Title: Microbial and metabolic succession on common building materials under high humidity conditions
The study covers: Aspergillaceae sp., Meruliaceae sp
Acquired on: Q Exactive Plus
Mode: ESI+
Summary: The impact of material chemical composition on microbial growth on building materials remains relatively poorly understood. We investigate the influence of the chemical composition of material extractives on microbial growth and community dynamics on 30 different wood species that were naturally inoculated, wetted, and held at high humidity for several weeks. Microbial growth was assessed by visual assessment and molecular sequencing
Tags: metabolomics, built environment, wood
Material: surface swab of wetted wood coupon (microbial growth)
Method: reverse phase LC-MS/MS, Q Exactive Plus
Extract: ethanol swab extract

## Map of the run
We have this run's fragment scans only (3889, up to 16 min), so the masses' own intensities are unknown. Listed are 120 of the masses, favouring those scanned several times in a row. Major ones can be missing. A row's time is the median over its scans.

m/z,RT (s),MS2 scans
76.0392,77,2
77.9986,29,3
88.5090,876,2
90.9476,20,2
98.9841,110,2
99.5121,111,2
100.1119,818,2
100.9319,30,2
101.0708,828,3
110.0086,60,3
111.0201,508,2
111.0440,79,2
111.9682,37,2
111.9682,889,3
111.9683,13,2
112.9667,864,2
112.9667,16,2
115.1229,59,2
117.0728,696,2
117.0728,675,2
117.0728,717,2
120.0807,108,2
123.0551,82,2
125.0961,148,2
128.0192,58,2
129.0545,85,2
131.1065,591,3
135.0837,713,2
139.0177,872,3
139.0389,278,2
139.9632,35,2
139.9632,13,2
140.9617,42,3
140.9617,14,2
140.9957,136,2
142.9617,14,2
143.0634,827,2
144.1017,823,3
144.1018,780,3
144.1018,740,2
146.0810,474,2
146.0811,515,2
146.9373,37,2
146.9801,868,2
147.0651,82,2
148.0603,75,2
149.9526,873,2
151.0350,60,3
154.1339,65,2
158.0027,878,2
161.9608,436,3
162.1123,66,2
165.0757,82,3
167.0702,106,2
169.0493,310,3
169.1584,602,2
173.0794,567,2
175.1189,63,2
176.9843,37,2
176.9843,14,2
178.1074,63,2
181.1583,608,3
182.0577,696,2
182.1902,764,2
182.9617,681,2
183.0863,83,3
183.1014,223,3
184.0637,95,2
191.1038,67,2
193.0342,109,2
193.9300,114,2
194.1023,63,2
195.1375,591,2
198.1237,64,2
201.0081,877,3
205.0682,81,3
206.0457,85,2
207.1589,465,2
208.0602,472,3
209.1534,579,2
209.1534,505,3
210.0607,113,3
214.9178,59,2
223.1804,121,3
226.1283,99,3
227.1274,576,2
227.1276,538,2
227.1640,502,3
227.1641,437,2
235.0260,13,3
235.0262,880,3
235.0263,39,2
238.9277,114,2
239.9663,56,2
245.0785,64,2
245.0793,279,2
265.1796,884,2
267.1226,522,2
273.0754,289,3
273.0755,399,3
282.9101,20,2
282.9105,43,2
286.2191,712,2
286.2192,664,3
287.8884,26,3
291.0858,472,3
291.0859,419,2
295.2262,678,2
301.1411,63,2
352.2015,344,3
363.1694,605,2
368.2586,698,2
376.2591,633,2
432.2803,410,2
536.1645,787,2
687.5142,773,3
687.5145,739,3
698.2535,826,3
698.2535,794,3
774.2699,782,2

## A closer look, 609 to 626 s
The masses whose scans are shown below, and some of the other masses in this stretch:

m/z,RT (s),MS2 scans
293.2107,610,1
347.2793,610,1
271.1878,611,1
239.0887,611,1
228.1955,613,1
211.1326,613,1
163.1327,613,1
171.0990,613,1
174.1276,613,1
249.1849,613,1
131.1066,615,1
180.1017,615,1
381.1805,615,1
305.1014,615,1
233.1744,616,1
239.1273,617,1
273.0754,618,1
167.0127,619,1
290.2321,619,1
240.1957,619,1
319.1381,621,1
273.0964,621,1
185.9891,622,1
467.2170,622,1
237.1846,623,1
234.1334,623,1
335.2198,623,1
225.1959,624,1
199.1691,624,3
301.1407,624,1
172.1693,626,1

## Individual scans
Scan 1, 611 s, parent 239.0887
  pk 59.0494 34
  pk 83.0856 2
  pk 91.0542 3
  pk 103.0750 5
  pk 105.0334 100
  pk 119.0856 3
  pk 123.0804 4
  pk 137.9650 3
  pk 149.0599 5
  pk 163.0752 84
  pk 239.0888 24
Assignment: C10H16NaO5+; most likely C10H16O5 as [M+Na]+. No structure assigned. Another ion of the same compound would help confirm this.

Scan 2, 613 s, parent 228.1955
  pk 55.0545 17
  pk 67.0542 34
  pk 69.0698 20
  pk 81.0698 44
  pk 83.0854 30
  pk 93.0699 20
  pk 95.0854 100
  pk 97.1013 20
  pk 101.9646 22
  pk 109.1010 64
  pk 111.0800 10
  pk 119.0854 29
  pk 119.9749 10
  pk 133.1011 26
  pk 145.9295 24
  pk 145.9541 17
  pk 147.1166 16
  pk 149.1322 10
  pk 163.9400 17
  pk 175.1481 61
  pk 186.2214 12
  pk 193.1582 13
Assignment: Assigned ions: 109.1010 C8H13+, 95.0854 C7H11+. The ion is C13H26NO2+.

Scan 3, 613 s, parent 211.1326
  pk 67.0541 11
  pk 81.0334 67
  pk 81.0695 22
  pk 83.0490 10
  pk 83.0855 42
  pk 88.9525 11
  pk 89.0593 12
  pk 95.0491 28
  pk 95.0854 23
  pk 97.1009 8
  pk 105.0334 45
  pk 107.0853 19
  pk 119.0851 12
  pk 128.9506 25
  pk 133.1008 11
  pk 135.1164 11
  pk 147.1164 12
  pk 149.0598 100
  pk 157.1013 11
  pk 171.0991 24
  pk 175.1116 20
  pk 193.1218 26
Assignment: Assigned product ions: 149.0598 C9H9O2+, 105.0334 C7H5O+, 83.0855 C6H11+, 81.0334 C5H5O+. The ion is C12H19O3+.

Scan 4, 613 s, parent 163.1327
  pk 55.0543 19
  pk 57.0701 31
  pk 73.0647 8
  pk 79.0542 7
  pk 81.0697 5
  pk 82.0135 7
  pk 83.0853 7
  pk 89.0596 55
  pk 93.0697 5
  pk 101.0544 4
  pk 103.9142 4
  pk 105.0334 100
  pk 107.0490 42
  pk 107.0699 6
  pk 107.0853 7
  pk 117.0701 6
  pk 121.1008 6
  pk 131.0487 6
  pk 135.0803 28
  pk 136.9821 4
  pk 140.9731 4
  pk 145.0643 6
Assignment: Assigned product ions: 89.0596 C4H9O2+, 57.0701 C4H9+, 55.0543 C4H7+. C8H19O3+; most likely C8H18O3 as [M+H]+. No structure assigned.

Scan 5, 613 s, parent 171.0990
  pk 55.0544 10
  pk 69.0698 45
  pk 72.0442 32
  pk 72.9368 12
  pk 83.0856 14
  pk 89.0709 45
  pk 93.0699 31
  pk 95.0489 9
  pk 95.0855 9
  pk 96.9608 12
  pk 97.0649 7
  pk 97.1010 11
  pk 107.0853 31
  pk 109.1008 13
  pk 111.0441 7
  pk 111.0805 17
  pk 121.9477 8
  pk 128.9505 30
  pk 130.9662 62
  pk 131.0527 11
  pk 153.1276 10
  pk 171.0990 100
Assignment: The ion is C7H16NaO3+. Another ion of the same compound would help confirm this.

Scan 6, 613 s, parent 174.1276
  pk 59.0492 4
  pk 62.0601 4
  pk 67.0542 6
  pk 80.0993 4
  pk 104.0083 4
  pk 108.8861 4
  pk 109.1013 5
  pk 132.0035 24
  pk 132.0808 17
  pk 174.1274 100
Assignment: Precursor loses C3H6 to 132.0808. The ion is C12H16N+. A better scan would help confirm this.

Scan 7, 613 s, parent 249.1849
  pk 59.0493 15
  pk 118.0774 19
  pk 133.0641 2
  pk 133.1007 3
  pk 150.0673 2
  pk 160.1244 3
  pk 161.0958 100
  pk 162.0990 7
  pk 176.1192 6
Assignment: Assigned product ions: 161.0958 C11H13O+, 59.0493 C3H7O+. The ion is C16H25O2+.

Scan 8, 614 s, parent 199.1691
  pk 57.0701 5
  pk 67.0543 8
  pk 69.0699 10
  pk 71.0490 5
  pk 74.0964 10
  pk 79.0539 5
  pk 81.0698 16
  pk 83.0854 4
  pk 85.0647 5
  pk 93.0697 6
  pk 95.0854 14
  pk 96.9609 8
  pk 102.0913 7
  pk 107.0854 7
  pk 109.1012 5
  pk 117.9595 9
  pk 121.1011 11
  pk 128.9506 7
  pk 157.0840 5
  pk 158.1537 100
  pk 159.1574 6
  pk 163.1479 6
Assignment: Peaks explained: 95.0854 C7H11+, 81.0698 C6H9+. C12H23O2+; most likely C12H22O2 as [M+H]+. No structure assigned. Some main peaks are unassigned, so the spectrum may be mixed.

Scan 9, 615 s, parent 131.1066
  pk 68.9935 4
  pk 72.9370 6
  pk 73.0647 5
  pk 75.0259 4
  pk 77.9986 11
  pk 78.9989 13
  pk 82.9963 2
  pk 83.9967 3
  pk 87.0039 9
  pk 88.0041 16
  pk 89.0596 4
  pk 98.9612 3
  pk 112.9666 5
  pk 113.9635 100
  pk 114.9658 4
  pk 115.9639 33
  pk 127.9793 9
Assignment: Ion formula probably C7H15O2+. Another ion of the same compound would help confirm this. Some main peaks are unassigned, so the spectrum may be mixed.

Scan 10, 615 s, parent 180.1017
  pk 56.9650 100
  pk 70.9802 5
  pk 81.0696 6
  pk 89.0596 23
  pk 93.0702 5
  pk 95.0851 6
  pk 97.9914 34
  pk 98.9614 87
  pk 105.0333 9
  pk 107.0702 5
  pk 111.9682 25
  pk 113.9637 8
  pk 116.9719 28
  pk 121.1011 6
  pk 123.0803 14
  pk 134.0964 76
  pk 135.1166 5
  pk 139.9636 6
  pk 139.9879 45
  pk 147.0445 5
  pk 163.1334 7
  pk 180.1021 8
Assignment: Precursor loses CH2O2 to 134.0964. Fragment formulas: 134.0964 C9H12N+, 123.0803 C8H11O+. C10H14NO2+; most likely C10H13NO2 as [M+H]+. No structure assigned. Some main peaks are unassigned, so the spectrum may be mixed.

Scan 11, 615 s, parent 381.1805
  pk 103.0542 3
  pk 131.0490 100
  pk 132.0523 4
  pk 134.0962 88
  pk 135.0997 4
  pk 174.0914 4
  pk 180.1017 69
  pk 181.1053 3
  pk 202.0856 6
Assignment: Peaks explained: 134.0962 C9H12N+, 131.0490 C9H7O+. The ion is C22H25N2O4+. Class: Carboxylic acids and derivatives.

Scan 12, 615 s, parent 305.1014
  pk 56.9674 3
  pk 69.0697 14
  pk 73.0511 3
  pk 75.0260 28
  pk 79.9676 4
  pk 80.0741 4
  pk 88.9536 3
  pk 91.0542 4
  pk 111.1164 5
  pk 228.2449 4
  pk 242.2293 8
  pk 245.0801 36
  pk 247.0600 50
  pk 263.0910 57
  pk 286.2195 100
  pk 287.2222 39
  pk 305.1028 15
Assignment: Precursor loses C2H2O to 263.0910, C2H4O2 to 245.0801. Peaks explained: 263.0910 C14H15O5+, 247.0600 C13H11O5+, 245.0801 C14H13O4+, 69.0697 C5H9+. The ion is C16H17O6+.

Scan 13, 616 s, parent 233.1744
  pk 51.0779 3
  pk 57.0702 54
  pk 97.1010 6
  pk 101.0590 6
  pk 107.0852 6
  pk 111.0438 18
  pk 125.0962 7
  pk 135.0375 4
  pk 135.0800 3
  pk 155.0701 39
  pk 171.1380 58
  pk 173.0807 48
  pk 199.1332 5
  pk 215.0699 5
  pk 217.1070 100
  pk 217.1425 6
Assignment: Peaks explained: 171.1380 C10H19O2+, 111.0438 C6H7O2+, 57.0702 C4H9+. C12H25O4+; most likely C12H24O4 as [M+H]+. No structure assigned. Some main peaks are unassigned, so the spectrum may be mixed.

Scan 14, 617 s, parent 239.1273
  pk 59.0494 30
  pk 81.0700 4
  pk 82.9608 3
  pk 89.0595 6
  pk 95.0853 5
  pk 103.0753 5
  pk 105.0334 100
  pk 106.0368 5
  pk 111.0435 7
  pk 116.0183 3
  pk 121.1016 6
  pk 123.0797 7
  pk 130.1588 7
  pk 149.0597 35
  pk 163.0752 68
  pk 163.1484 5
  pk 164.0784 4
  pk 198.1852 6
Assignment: Fragment formulas: 163.0752 C10H11O2+, 149.0597 C9H9O2+, 105.0334 C7H5O+, 59.0494 C3H7O+. Ion formula probably C13H19O4+.

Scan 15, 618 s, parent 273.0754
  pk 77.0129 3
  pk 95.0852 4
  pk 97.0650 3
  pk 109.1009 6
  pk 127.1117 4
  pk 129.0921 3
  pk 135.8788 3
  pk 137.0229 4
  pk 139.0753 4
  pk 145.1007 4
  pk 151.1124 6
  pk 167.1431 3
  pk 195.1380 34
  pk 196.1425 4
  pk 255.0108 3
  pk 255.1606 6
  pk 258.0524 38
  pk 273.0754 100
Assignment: C15H13O5+; most likely C15H12O5 as [M+H]+. No structure assigned.

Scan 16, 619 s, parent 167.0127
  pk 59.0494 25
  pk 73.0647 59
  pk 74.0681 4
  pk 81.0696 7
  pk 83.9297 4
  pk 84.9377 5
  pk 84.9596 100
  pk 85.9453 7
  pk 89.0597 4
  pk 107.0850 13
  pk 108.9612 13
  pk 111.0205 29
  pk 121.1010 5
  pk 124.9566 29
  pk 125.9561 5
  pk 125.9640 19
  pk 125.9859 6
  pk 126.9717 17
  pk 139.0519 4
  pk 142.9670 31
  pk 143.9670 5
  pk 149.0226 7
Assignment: Small ions: 59.0494 C3H7O+. No formula scored well. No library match.

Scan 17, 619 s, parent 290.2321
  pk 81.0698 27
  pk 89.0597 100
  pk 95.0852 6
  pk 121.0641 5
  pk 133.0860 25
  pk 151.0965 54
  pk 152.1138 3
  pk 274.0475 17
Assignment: Fragments: 151.0965 C6H15O4+, 121.0641 C8H9O+, 95.0852 C7H11+, 81.0698 C6H9+. The ion is best explained as C15H32NO4+.

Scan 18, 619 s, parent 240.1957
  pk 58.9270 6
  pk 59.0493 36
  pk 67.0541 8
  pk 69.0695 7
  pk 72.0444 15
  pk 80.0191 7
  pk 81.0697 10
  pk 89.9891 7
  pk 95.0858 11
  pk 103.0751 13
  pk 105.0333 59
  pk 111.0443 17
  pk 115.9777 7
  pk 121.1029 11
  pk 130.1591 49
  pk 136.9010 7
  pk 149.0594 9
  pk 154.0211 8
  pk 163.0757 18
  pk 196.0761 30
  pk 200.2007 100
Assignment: Fragment formulas: 130.1591 C8H20N+, 105.0333 C7H5O+. C14H26NO2+; most likely C14H25NO2 as [M+H]+. No structure assigned.

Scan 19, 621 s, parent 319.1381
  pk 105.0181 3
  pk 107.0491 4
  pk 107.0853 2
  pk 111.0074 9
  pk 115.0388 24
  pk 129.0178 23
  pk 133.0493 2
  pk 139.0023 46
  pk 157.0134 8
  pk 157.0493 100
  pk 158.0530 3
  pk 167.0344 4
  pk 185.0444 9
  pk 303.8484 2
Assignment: Peaks explained: 157.0493 C7H9O4+, 115.0388 C5H7O3+. Level 2: Acetyltriethyl citrate | C14H22O8 | [M+H]+ | CCOC(=O)CC(CC(=O)OCC)(OC(C)=O)C(=O)OCC

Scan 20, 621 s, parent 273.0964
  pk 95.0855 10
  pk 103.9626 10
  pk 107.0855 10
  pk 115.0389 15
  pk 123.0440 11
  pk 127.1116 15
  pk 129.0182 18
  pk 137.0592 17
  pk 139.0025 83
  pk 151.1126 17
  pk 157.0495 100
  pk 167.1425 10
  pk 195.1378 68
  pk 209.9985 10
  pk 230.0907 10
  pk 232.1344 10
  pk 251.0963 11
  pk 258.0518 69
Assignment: Fragment formulas: 157.0495 C7H9O4+, 137.0592 C8H9O2+, 129.0182 C5H5O4+, 115.0389 C5H7O3+. The ion is C12H17O7+.
Possible structures (probability): C=CCOC(=O)CC(O)(CC(=O)OCC=C)C(=O)O as [M+H]+: 18% | CCOC(=O)CC(O)(CC(=O)OC(C)=O)C(=O)OCC as [M+H-H2O]+: 4% | other: 78%

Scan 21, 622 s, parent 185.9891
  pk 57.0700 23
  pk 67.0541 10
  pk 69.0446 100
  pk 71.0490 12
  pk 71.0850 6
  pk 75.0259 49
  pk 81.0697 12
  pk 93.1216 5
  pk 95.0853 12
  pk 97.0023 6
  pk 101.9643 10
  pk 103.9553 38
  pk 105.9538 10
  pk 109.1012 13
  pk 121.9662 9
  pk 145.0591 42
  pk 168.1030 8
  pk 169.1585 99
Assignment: No formula scored well. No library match.

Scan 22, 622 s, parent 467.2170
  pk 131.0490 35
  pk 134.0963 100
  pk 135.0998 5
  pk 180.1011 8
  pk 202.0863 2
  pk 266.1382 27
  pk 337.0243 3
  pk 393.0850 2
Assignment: Tentative formulas, best first: C26H31N2O6+ 0.88. If right, neutral C26H30N2O6, [M+H]+. Under C26H31N2O6+: assigned product ions: 134.0963 C9H12N+, 131.0490 C9H7O+. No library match.

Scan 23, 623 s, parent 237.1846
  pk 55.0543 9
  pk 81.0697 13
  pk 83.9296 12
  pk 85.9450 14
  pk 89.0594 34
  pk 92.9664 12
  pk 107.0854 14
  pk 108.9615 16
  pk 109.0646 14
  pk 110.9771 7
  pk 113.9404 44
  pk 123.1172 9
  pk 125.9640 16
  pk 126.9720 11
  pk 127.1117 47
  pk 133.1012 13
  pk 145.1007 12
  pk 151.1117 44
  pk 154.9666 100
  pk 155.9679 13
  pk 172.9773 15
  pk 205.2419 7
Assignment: Fragments: 151.1117 C10H15O+, 127.1117 C8H15O+, 107.0854 C8H11+. C15H25O2+; most likely C15H24O2 as [M+H]+. No structure assigned. Some main peaks are unassigned, so the spectrum may be mixed.

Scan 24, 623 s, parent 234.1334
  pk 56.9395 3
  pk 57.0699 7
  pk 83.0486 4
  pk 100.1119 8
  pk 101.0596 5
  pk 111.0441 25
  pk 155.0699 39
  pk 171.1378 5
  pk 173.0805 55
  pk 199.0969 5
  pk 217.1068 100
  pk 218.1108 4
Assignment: Assigned ions: 217.1068 C10H17O5+, 173.0805 C8H13O4+, 155.0699 C8H11O3+, 111.0441 C6H7O2+. The ion is C10H20NO5+.

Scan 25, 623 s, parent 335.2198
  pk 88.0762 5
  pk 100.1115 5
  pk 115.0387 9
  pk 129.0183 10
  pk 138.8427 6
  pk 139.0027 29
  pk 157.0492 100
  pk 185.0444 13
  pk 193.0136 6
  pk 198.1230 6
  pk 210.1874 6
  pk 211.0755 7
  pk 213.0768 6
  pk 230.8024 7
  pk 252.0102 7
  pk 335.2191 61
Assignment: Small ions: 129.0183 C5H5O4+, 115.0387 C5H7O3+, 100.1115 C6H14N+, 88.0762 C4H10NO+. No formula scored well. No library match.

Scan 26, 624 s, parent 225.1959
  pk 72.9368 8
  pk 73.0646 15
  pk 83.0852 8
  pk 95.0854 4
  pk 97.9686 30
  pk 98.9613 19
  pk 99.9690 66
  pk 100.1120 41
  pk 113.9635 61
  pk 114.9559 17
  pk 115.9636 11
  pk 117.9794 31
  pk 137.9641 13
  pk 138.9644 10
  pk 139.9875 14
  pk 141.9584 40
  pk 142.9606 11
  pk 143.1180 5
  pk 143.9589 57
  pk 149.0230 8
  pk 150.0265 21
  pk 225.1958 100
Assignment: Assigned product ions: 100.1120 C6H14N+, 73.0646 C4H9O+. Ion formula probably C13H25N2O+. Some main peaks are unassigned, so the spectrum may be mixed.

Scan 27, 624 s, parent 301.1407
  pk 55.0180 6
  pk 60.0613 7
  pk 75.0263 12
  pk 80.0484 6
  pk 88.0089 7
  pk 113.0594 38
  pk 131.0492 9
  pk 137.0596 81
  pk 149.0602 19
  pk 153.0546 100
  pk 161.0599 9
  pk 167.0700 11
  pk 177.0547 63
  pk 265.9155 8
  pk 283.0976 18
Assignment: Ion formula probably C16H22NaO4+. A better scan would help confirm this.

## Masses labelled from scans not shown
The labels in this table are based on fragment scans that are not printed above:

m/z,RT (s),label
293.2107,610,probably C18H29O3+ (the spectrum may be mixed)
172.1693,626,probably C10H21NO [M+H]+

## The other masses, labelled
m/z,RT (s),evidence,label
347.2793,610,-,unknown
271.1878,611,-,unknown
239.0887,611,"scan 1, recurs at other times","probably C10H16O5 [M+Na]+ (perhaps background, or a peak's tail)"
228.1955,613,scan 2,C13H26NO2+
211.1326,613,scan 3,C12H19O3+
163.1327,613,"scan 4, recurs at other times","probably C8H18O3 [M+H]+ (perhaps background, or a peak's tail)"
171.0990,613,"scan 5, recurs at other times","probably C7H16NaO3+ (perhaps background, or a peak's tail)"
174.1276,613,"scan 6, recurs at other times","probably C12H16N+ (perhaps background, or a peak's tail)"
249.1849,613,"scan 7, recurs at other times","C16H25O2+ (perhaps background, or a peak's tail)"
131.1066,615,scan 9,tentatively C7H15O2+ (the spectrum may be mixed)
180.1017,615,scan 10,probably C10H13NO2 [M+H]+ (the spectrum may be mixed)
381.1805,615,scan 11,C22H25N2O4+
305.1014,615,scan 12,probably C16H17O6+
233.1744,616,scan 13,probably C12H24O4 [M+H]+ (the spectrum may be mixed)
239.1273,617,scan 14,tentatively C13H19O4+
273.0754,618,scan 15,probably C15H12O5 [M+H]+
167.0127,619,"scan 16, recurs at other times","unknown (perhaps background, or a peak's tail)"
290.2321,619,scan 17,C15H32NO4+
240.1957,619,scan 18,probably C14H25NO2 [M+H]+
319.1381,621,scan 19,"putatively Acetyltriethyl citrate, C14H22O8 [M+H]+, usually a lab contaminant"
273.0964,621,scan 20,C12H17O7+
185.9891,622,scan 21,unknown
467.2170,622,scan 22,unknown
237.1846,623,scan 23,probably C15H24O2 [M+H]+ (the spectrum may be mixed)
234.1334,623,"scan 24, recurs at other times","C10H20NO5+ (perhaps background, or a peak's tail)"
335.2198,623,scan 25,unknown
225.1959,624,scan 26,tentatively C13H25N2O+ (the spectrum may be mixed)
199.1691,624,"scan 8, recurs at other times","probably C12H22O2 [M+H]+ (the spectrum may be mixed) (perhaps background, or a peak's tail)"
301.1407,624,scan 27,tentatively C16H22NaO4+